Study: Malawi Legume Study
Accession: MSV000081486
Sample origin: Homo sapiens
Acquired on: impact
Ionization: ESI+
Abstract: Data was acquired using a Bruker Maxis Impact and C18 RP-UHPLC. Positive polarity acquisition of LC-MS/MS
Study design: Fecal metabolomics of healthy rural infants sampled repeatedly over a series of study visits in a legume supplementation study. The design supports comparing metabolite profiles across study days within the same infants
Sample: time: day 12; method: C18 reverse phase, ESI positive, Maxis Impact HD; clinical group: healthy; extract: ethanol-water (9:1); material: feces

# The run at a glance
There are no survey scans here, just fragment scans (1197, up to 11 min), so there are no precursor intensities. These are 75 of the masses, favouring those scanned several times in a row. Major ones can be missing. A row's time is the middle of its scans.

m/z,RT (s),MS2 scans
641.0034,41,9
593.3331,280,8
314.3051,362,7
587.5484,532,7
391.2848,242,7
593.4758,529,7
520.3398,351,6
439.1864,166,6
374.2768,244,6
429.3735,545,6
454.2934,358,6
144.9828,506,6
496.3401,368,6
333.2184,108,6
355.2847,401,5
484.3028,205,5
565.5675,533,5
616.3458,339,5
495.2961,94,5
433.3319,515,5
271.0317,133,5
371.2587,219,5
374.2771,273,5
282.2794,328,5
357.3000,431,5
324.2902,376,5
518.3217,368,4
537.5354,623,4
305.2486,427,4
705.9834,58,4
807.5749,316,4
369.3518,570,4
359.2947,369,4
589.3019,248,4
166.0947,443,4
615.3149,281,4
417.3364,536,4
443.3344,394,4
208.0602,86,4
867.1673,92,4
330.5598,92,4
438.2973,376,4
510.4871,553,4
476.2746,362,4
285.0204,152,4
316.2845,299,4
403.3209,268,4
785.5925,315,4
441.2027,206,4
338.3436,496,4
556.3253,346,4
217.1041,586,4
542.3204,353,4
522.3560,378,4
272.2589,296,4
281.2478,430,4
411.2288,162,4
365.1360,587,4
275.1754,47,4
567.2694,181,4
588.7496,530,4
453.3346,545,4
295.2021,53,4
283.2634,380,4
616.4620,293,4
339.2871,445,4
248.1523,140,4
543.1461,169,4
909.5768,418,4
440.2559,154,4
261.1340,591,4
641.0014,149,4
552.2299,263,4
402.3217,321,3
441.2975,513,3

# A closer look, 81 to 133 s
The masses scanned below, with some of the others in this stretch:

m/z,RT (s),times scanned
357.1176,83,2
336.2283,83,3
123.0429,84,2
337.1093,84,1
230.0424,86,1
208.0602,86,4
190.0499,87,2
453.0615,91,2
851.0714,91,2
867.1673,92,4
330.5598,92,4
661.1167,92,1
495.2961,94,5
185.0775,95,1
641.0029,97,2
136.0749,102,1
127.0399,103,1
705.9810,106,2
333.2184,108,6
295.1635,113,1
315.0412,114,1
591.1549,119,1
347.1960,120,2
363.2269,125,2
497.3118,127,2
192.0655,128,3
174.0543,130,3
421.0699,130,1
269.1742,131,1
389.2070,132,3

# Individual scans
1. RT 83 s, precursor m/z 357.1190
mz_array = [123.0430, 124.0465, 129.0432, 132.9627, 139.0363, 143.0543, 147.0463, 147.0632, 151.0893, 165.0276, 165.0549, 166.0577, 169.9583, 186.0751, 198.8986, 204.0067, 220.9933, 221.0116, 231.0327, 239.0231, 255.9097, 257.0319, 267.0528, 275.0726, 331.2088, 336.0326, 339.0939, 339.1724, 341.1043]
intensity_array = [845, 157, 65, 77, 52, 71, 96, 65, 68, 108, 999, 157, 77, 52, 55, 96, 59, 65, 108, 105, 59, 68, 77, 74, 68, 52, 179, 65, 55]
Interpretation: Likely formula C16H20O9 ([M+H]+, ion C16H21O9+). A better scan would help confirm this. Estimated probability 0.71.
Peaks: 123.0430 C7H7O2+; 165.0549 C9H9O3+; 220.9933 C6H5O9+
Structure candidates for C16H20O9 [M+H]+, most likely first: O=C(CCc1ccc(O)c(O)c1)OC1CC(O)(C(=O)O)CC(O)C1O, p=0.12; none of these, p=0.88

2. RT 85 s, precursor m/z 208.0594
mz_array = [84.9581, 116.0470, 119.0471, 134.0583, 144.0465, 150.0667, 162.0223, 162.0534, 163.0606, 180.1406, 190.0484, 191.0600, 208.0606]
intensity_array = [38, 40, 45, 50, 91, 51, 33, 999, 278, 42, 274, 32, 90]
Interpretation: Composition C10H10NO4+; not identified further. A better scan would help confirm this.

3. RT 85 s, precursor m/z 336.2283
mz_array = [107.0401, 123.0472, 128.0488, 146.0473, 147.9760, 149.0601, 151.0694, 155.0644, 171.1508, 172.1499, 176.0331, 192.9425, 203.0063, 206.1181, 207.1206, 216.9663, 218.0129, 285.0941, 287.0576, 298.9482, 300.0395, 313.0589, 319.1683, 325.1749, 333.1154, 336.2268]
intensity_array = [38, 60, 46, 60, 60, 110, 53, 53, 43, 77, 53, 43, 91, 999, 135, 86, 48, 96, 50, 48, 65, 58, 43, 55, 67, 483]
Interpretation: Composition C18H30N3O3+; not identified further. A better scan would help confirm this.

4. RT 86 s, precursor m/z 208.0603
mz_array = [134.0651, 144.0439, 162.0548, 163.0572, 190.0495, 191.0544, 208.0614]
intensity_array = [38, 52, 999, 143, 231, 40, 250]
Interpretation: Likely formula C10H9NO4 ([M+H]+, ion C10H10NO4+). Estimated probability 0.98.
Peaks: 144.0439 C9H6NO+; 162.0548 C9H8NO2+; 190.0495 C10H8NO3+; 208.0614 C10H10NO4+ (precursor)
Structure candidates for C10H9NO4 [M+H]+, most likely first: 2-(6-hydroxy-2-oxo-1,3-dihydroindol-3-yl)acetic acid, O=C(O)CC1C(=O)Nc2cc(O)ccc21, p=0.08; 2-(7-hydroxy-2-oxo-1,3-dihydroindol-3-yl)acetic acid, O=C(O)CC1C(=O)Nc2c(O)cccc21, p=0.07; 2-(5-hydroxy-2-oxo-1,3-dihydroindol-3-yl)acetic acid, O=C(O)CC1C(=O)Nc2ccc(O)cc21 (in silico), p=0.05; none of these, p=0.80

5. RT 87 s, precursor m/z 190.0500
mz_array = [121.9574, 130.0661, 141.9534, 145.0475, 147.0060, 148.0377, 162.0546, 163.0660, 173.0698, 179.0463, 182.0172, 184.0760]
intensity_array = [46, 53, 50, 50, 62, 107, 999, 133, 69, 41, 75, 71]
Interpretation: Elutes with scan 4, and the two masses fit one molecule, C10H9NO4, as [M+H]+ there and [M+H-H2O]+ here. So this ion is probably C10H8NO3+.
Peaks: 162.0546 C9H8NO2+
Structure candidates for C10H7NO3 [M+H]+, most likely first: Kynurenic acid, O=C(O)c1cc(=O)c2ccccc2[nH]1, p=0.23; 8-hydroxy-2-quinolinecarboxylic acid, O=C(O)c1ccc2cccc(O)c2n1, p=0.05; 1-methyl-2,3-dioxoindole-5-carbaldehyde, CN1C(=O)C(=O)c2cc(C=O)ccc21, p=0.03; none of these, p=0.69

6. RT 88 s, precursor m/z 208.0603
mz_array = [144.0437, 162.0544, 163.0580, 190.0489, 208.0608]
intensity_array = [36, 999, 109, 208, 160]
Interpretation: Composition C10H10NO4+; not identified further. Estimated probability 1.00.
Peaks: 162.0544 C9H8NO2+; 190.0489 C10H8NO3+; 208.0608 C10H10NO4+ (precursor)

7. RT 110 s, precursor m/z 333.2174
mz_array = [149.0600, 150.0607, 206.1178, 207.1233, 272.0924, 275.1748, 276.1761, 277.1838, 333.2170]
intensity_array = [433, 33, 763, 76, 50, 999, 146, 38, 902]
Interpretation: Tentative formulas, best first: C19H29N2O3+ 0.55. The first would be C19H28N2O3 as [M+H]+. Under C19H29N2O3+: fragments: 275.1748 C16H23N2O2+, 206.1178 C12H16NO2+, 149.0600 C9H9O2+.

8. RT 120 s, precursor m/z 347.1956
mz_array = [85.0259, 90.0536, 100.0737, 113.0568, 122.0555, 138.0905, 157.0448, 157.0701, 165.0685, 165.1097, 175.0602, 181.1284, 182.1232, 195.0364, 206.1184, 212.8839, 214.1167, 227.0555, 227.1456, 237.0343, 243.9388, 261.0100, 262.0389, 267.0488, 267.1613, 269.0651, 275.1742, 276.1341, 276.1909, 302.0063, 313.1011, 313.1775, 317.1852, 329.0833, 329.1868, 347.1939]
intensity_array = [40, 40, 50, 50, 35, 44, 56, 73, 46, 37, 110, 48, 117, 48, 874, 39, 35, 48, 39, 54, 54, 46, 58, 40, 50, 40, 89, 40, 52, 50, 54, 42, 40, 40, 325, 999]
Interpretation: Tentative composition C19H27N2O4+. A better scan would help confirm this.

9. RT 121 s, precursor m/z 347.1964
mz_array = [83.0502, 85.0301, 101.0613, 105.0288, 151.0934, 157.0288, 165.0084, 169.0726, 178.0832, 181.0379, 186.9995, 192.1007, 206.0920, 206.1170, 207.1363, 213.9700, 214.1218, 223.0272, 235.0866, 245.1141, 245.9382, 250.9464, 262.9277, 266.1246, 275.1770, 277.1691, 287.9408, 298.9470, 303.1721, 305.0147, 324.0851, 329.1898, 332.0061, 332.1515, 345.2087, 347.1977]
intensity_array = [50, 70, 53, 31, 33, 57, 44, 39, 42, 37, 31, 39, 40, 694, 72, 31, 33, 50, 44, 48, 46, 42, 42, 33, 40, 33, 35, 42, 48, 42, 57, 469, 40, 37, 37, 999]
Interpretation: Tentative composition C19H27N2O4+. Estimated probability 0.79.
Peaks: 105.0288 C2H5N2O3+; 192.1007 C11H14NO2+; 206.1170 C12H16NO2+; 214.1218 C14H16NO+; 347.1977 C19H27N2O4+ (precursor)

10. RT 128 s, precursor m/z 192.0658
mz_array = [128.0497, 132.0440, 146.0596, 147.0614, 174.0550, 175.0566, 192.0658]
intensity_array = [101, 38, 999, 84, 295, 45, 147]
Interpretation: [M+H]+ of C10H9NO3, probably (2-oxo-2,3-dihydro-1H-indol-3-yl)acetic acid, O=C(O)CC1C(O)=Nc2ccccc21. Estimated probability 0.78. Class: Indoles and derivatives.
Peaks: 128.0497 C9H6N+; 146.0596 C9H8NO+; 174.0550 C10H8NO2+; 192.0658 C10H10NO3+ (precursor)
Structure candidates for C10H9NO3 [M+H]+, most likely first: (2-oxo-2,3-dihydro-1H-indol-3-yl)acetic acid, O=C(O)CC1C(O)=Nc2ccccc21, p=0.78; 4-hydroxy-1,2-dihydroquinoline-2-carboxylic acid, O=C(O)C1C=C(O)c2ccccc2N1, p=0.03; none of these, p=0.19

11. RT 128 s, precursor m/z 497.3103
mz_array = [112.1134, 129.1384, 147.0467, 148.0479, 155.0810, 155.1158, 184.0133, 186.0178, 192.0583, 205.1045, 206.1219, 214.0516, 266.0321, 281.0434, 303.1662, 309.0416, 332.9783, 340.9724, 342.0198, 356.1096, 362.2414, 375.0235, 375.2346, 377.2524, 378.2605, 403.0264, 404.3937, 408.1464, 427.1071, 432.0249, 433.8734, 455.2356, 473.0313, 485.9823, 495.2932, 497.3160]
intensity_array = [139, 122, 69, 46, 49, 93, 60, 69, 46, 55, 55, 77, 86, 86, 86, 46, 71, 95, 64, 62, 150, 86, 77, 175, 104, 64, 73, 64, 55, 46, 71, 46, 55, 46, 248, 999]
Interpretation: Fragments with one fitting formula: 155.0810 C7H11N2O2+, 129.1384 C7H17N2+.

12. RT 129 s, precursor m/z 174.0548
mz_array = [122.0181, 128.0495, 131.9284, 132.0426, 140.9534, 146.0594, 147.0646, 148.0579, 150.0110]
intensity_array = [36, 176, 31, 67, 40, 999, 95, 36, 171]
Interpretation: Appears at about the same time as scan 10, and together they fit one molecule, C10H9NO3, as [M+H]+ there and [M+H-H2O]+ here. The ion is then C10H8NO2+.
Peaks: 128.0495 C9H6N+; 146.0594 C9H8NO+
Structure candidates, most likely first: (2-oxo-2,3-dihydro-1H-indol-3-yl)acetic acid, O=C(O)CC1C(O)=Nc2ccccc21 as [M+H-H2O]+, p=0.08; N-Phenylmaleimide, O=C1C=CC(=O)N1c1ccccc1 as [M+H]+, p=0.03; none of these, p=0.89

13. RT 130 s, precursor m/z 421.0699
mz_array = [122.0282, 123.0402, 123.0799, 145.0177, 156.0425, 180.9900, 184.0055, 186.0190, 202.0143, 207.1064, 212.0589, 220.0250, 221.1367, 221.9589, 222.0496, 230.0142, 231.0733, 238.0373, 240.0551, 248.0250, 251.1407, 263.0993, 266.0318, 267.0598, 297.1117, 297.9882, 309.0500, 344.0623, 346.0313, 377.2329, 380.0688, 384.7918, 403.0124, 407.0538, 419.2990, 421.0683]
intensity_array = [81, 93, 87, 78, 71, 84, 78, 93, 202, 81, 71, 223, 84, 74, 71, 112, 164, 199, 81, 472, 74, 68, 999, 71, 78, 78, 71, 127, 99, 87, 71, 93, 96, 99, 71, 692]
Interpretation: Tentative composition C21H14ClN4O4+. Estimated probability 0.53.
Peaks: 202.0143 C7H7ClN2O3+•; 222.0496 C9H8N3O4+; 266.0318 C11H9ClN3O3+; 297.1117 C19H13N4+; 407.0538 C20H12ClN4O4+; 421.0683 C21H14ClN4O4+ (precursor)
Structure candidates for C21H13ClN4O4 [M+H]+, most likely first: O=C(NN=Cc1ccc([N+](=O)[O-])o1)c1nc(Cl)c2ccccc2c1-c1ccccc1, p=0.19; none of these, p=0.81

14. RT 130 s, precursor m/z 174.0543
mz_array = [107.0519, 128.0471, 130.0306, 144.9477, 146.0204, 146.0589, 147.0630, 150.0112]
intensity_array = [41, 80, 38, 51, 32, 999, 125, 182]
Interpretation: Appears at about the same time as scan 10, and together they fit one molecule, C10H9NO3, as [M+H]+ there and [M+H-H2O]+ here. The ion is then C10H8NO2+.
Peaks: 146.0589 C9H8NO+
Structure candidates, most likely first: (2-oxo-2,3-dihydro-1H-indol-3-yl)acetic acid, O=C(O)CC1C(O)=Nc2ccccc21 as [M+H-H2O]+, p=0.07; N-Phenylmaleimide, O=C1C=CC(=O)N1c1ccccc1 as [M+H]+, p=0.03; none of these, p=0.90

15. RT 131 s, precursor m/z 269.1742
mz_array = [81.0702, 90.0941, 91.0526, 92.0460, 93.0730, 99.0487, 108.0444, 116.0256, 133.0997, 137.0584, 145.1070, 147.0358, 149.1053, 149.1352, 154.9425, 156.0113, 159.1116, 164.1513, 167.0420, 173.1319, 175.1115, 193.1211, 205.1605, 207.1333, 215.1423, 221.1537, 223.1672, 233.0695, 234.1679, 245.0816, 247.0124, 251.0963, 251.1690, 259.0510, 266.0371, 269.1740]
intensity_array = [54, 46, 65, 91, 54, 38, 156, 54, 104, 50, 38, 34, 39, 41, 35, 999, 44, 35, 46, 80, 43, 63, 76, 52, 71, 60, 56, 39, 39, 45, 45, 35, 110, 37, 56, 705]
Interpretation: Composition C15H25O4+; not identified further. A better scan would help confirm this. Some main peaks are unassigned, so the spectrum may be mixed.

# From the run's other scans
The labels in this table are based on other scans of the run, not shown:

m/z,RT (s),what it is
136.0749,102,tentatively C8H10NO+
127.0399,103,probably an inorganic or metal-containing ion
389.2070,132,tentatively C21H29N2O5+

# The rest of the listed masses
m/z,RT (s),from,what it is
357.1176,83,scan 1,probably C16H20O9 [M+H]+
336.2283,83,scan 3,probably C18H30N3O3+
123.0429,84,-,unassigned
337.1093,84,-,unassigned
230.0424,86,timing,probably [M+Na]+ of the molecule that gives 208.0602 (C10H9NO4)
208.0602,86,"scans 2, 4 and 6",probably C10H9NO4 [M+H]+
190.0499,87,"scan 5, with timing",probably [M+H-H2O]+ of the molecule that gives 208.0602 (C10H9NO4)
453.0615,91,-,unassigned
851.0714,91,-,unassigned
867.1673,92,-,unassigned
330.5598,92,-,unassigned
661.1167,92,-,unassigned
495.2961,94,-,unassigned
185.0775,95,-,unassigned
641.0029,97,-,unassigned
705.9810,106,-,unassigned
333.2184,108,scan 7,unassigned
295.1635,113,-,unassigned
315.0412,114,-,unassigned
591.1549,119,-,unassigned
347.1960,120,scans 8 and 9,tentatively C19H27N2O4+
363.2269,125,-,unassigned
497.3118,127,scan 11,unassigned
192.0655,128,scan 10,"likely (2-oxo-2,3-dihydro-1H-indol-3-yl)acetic acid, C10H9NO3 [M+H]+"
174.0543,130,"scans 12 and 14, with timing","probably [M+H-H2O]+ of the molecule that gives 192.0655 (likely (2-oxo-2,3-dihydro-1H-indol-3-yl)acetic acid)"
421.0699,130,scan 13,tentatively C21H14ClN4O4+
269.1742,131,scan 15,probably C15H25O4+ (the spectrum may be mixed)

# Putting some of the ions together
- At 86 s, 3 masses probably come from one molecule, C10H9NO4: 208.0602 [M+H]+, 230.0424 [M+Na]+ and 190.0499 [M+H-H2O]+.
- At 128 s, 2 masses probably come from one molecule, likely (2-oxo-2,3-dihydro-1H-indol-3-yl)acetic acid (C10H9NO3): 192.0655 [M+H]+ and 174.0543 [M+H-H2O]+.